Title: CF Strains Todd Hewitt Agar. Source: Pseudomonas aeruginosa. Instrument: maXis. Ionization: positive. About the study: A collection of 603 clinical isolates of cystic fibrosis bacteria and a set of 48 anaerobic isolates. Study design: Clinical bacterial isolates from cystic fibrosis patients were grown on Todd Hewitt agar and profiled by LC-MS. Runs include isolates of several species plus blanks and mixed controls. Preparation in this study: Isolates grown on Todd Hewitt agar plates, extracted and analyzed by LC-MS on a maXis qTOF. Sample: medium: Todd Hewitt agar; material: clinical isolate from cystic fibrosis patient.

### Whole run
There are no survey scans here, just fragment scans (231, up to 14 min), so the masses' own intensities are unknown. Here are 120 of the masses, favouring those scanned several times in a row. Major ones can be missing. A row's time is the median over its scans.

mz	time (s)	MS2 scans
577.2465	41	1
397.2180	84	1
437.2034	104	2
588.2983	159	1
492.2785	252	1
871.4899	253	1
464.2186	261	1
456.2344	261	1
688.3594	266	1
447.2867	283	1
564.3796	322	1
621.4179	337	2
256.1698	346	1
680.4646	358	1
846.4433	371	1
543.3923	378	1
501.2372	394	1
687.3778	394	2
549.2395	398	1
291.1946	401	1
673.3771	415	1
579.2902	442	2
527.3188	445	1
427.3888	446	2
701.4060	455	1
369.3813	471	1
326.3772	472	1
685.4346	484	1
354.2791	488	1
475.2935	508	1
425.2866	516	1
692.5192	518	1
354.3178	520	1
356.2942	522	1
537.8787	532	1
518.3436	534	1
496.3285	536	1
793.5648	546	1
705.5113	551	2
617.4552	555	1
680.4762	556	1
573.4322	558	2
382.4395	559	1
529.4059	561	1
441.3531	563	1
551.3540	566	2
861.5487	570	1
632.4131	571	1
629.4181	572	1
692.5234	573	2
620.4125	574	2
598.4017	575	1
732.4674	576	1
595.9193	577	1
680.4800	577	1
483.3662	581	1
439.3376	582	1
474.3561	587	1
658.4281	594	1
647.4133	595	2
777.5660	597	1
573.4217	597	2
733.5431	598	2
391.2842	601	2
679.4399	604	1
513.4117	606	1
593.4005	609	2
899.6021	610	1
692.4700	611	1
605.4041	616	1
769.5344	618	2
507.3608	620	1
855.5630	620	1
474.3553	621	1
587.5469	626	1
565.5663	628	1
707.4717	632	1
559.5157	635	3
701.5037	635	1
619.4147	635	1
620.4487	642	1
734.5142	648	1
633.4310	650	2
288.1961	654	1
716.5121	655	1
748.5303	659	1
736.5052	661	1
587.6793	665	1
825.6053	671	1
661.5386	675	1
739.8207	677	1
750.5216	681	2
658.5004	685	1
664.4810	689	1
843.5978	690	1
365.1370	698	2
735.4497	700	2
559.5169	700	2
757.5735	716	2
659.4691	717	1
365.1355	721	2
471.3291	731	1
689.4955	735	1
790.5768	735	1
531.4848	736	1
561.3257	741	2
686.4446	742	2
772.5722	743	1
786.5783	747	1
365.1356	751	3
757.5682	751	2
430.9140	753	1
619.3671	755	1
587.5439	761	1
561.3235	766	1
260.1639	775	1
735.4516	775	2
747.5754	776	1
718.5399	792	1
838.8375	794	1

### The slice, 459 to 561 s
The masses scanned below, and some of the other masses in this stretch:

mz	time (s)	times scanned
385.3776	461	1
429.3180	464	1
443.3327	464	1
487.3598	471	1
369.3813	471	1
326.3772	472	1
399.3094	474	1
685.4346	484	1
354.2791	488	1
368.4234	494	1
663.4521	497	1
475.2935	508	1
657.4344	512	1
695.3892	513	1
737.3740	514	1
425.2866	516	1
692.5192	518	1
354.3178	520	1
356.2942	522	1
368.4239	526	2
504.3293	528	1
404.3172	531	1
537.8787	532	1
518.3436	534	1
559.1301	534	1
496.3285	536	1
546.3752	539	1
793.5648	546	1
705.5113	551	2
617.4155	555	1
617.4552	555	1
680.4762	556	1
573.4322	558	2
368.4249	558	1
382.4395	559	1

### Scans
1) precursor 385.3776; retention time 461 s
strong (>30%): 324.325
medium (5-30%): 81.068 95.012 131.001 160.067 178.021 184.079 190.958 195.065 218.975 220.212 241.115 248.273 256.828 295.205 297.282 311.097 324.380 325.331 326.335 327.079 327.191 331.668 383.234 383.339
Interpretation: Best ion formula, uncertain: C23H49N2O2+. This scan alone may not settle the call. Some main peaks are unassigned, so the spectrum may be mixed.

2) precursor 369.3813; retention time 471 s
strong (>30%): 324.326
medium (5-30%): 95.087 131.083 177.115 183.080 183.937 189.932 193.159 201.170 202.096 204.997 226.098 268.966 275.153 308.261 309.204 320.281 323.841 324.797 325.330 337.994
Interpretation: Likely formula C23H48N2O ([M+H]+, ion C23H49N2O+). This scan alone may not settle the call.
Annotated peaks:
- 193.159 = C13H21O+
- 324.326 = C21H42NO+ (loss of C2H7N)
Ranked candidates for C23H48N2O [M+H]+:
- Stearamidopropyl dimethylamine, CCCCCCCCCCCCCCCCCC(=O)NCCCN(C)C (31%)
- N-[3-(dimethylamino)propyl]-16-methylheptadecanamide, CC(C)CCCCCCCCCCCCCCC(=O)NCCCN(C)C (9%)
- N-[1-(dimethylamino)propan-2-yl]octadecanamide, CCCCCCCCCCCCCCCCCC(=O)NC(C)CN(C)C (3%)
- something else (57%)

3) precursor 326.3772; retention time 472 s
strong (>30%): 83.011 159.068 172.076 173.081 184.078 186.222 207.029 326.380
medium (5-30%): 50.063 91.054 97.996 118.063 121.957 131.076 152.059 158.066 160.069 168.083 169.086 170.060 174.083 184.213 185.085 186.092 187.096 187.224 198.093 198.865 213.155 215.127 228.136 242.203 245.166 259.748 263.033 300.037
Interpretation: The ion is C22H48N+. This scan alone may not settle the call. Some main peaks are unassigned, so the spectrum may be mixed.

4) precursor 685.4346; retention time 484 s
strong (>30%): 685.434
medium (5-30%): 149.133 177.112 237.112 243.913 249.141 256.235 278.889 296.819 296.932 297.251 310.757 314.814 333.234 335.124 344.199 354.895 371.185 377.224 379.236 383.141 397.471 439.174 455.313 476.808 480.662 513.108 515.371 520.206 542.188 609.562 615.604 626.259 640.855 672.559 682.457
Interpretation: The ion is C42H63NaO4P+. This ion alone may not settle the call.

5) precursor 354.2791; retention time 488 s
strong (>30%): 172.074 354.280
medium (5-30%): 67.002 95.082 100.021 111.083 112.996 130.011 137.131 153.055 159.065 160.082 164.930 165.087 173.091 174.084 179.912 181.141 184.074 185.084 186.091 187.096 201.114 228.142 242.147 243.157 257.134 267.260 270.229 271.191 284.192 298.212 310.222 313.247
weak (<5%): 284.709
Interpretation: Best ion formula, uncertain: C24H36NO+.

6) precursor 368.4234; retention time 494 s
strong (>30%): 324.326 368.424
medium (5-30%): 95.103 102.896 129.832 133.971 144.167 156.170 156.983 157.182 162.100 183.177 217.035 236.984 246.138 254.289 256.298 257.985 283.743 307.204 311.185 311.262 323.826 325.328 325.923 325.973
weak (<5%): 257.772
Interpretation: The ion is C25H54N+. This scan alone may not settle the call. Some main peaks are unassigned, so the spectrum may be mixed.

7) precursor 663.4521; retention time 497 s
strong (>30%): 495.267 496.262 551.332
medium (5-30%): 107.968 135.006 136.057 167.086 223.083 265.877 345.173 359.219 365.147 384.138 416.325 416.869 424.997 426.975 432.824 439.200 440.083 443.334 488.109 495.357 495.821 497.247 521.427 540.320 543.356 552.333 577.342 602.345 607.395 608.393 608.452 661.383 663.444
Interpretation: Likely formula C42H63O4P ([M+H]+, ion C42H64O4P+).

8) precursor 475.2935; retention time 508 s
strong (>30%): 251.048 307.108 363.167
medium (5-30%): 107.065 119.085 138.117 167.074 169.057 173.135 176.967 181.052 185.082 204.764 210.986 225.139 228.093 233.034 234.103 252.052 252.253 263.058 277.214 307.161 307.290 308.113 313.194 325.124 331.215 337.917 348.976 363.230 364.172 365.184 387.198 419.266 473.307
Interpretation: Best ion formula, uncertain: C28H44O4P+. This scan alone may not settle the call.

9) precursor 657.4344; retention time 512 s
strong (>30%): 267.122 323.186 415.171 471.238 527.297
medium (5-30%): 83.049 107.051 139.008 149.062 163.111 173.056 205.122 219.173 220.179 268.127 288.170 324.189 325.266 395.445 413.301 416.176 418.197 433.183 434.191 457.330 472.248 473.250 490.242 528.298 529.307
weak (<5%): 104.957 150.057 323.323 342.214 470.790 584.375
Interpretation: Tentatively CC(C)(C)c1cc(CCC(=O)OCC(CO)(CO)COC(=O)CCc2cc(C(C)(C)C)c(O)c(C(C)(C)C)c2)cc(C(C)(C)C)c1O (C39H60O8, [M+H]+). Class: Benzene and substituted derivatives.
Annotated peaks:
- 83.049 = C5H7O+
- 163.111 = C11H15O+
- 205.122 = C13H17O2+
- 219.173 = C15H23O+
- 267.122 = C14H19O5+
- 323.186 = C18H27O5+
- 413.301 = C27H41O3+
- 415.171 = C23H27O7+
- 433.183 = C23H29O8+
- 457.330 = C29H45O4+
- 471.238 = C27H35O7+ (loss of C12H26O)
- 473.250 = C27H37O7+ (loss of C12H24O)
- 527.297 = C31H43O7+ (loss of C8H18O)
Ranked candidates for C39H60O8 [M+H]+:
- CC(C)(C)c1cc(CCC(=O)OCC(CO)(CO)COC(=O)CCc2cc(C(C)(C)C)c(O)c(C(C)(C)C)c2)cc(C(C)(C)C)c1O (61%)
- CC(C)(C)c1cc(CCC(=O)OCC(C)(COC(=O)CCc2cc(C(C)(C)C)c(O)c(C(C)(C)C)c2)C(O)O)cc(C(C)(C)C)c1O (7%)
- something else (32%)

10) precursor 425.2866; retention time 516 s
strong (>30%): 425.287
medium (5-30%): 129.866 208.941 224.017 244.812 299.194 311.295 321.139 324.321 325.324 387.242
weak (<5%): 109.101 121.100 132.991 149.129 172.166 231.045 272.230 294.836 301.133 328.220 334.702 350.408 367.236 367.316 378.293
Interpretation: Best ion formula, uncertain: C22H42NaO6+. This scan alone may not settle the call.

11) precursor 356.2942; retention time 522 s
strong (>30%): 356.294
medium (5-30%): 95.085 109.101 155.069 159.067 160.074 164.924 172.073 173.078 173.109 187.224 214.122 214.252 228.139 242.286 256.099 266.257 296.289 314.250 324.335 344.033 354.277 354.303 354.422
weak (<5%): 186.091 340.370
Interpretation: Best ion formula, uncertain: C24H38NO+.

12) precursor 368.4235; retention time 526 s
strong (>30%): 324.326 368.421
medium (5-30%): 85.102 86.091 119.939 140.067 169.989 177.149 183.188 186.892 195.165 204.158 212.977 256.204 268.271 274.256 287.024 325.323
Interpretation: Best ion formula, uncertain: C25H54N+. This scan alone may not settle the call.

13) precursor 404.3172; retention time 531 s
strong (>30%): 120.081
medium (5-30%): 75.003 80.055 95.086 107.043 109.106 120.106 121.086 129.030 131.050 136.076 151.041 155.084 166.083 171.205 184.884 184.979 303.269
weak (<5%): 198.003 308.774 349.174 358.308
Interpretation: [M+H]+ of C25H41NO3; a weak lead is Phe-C16:0, CCCCCCCCCCCCCCCC(=O)NC(Cc1ccccc1)C(=O)O or something close to it. Class: Carboxylic acids and derivatives.
Annotated peaks:
- 95.086 = C7H11+
- 120.081 = C8H10N+
- 136.076 = C8H10NO+
- 155.084 = C12H11+
- 303.269 = C21H35O+ (loss of C4H7NO2)
- 358.308 = C24H40NO+ (loss of CH2O2)

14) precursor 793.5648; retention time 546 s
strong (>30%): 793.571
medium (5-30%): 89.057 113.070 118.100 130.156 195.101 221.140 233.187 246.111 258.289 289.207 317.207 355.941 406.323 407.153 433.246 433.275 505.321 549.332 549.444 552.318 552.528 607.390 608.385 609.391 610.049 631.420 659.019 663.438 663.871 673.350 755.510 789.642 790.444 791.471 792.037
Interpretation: Best ion formula, uncertain: C44H83NaO8P+. This ion alone may not settle the call.

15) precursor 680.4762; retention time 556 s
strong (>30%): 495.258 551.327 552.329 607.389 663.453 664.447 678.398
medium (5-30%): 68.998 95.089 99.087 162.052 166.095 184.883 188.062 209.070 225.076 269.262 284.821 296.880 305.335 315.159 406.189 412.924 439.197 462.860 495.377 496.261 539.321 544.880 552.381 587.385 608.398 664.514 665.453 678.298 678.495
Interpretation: Best ion formula, uncertain: C42H67NO4P+. This scan alone may not settle the call.

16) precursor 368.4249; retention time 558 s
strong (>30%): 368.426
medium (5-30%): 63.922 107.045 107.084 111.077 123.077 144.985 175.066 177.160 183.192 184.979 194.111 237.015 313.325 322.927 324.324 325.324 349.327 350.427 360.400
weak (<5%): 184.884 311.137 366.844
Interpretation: Best ion formula, uncertain: C25H54N+. This scan alone may not settle the call.

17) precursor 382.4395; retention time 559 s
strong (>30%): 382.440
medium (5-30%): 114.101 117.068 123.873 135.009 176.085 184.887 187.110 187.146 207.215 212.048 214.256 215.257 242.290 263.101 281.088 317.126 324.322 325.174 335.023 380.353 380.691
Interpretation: Best ion formula, uncertain: C26H56N+. This scan alone may not settle the call.

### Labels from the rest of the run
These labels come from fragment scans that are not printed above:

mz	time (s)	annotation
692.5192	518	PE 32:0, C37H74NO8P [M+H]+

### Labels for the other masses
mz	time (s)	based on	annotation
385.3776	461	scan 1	tentatively C23H49N2O2+ (the spectrum may be mixed)
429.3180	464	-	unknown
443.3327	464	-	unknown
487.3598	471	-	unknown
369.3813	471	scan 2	probably C23H48N2O [M+H]+
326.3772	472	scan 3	probably C22H48N+ (the spectrum may be mixed)
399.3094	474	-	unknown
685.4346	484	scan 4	probably C42H63NaO4P+
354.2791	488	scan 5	tentatively C24H36NO+
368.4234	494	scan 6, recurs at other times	probably C25H54N+ (the spectrum may be mixed) (perhaps background, or a peak's tail)
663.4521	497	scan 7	probably C42H63O4P [M+H]+
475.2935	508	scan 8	tentatively C28H44O4P+
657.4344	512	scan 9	tentatively CC(C)(C)c1cc(CCC(=O)OCC(CO)(CO)COC(=O)CCc2cc(C(C)(C)C)c(O)c(C(C)(C)C)c2)cc(C(C)(C)C)c1O, C39H60O8 [M+H]+, usually a lab contaminant
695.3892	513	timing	probably [M+K]+ of the molecule that gives 657.4344 (C39H60O8), usually a lab contaminant
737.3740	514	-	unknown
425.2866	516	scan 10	tentatively C22H42NaO6+
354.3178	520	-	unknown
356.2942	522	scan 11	tentatively C24H38NO+
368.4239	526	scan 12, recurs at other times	tentatively C25H54N+ (perhaps background, or a peak's tail)
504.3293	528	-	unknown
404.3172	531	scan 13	tentatively Phe-C16:0 or an isomer, C25H41NO3 [M+H]+
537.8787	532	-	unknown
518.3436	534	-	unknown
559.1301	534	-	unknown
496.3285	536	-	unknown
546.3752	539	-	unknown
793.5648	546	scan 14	tentatively C44H83NaO8P+
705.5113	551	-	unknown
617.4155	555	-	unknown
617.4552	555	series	probably a PEG-type polymer or detergent, in a series 44.026 Da apart in neutral mass
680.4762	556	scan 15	tentatively C42H67NO4P+
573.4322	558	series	probably a PEG-type polymer or detergent, in a series 44.026 Da apart in neutral mass
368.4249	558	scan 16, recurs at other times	tentatively C25H54N+ (perhaps background, or a peak's tail)
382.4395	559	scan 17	tentatively C26H56N+

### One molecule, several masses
- At 512 s, 2 masses probably come from one molecule, tentatively CC(C)(C)c1cc(CCC(=O)OCC(CO)(CO)COC(=O)CCc2cc(C(C)(C)C)c(O)c(C(C)(C)C)c2)cc(C(C)(C)C)c1O (C39H60O8), usually a lab contaminant: 657.4344 [M+H]+ and 695.3892 [M+K]+.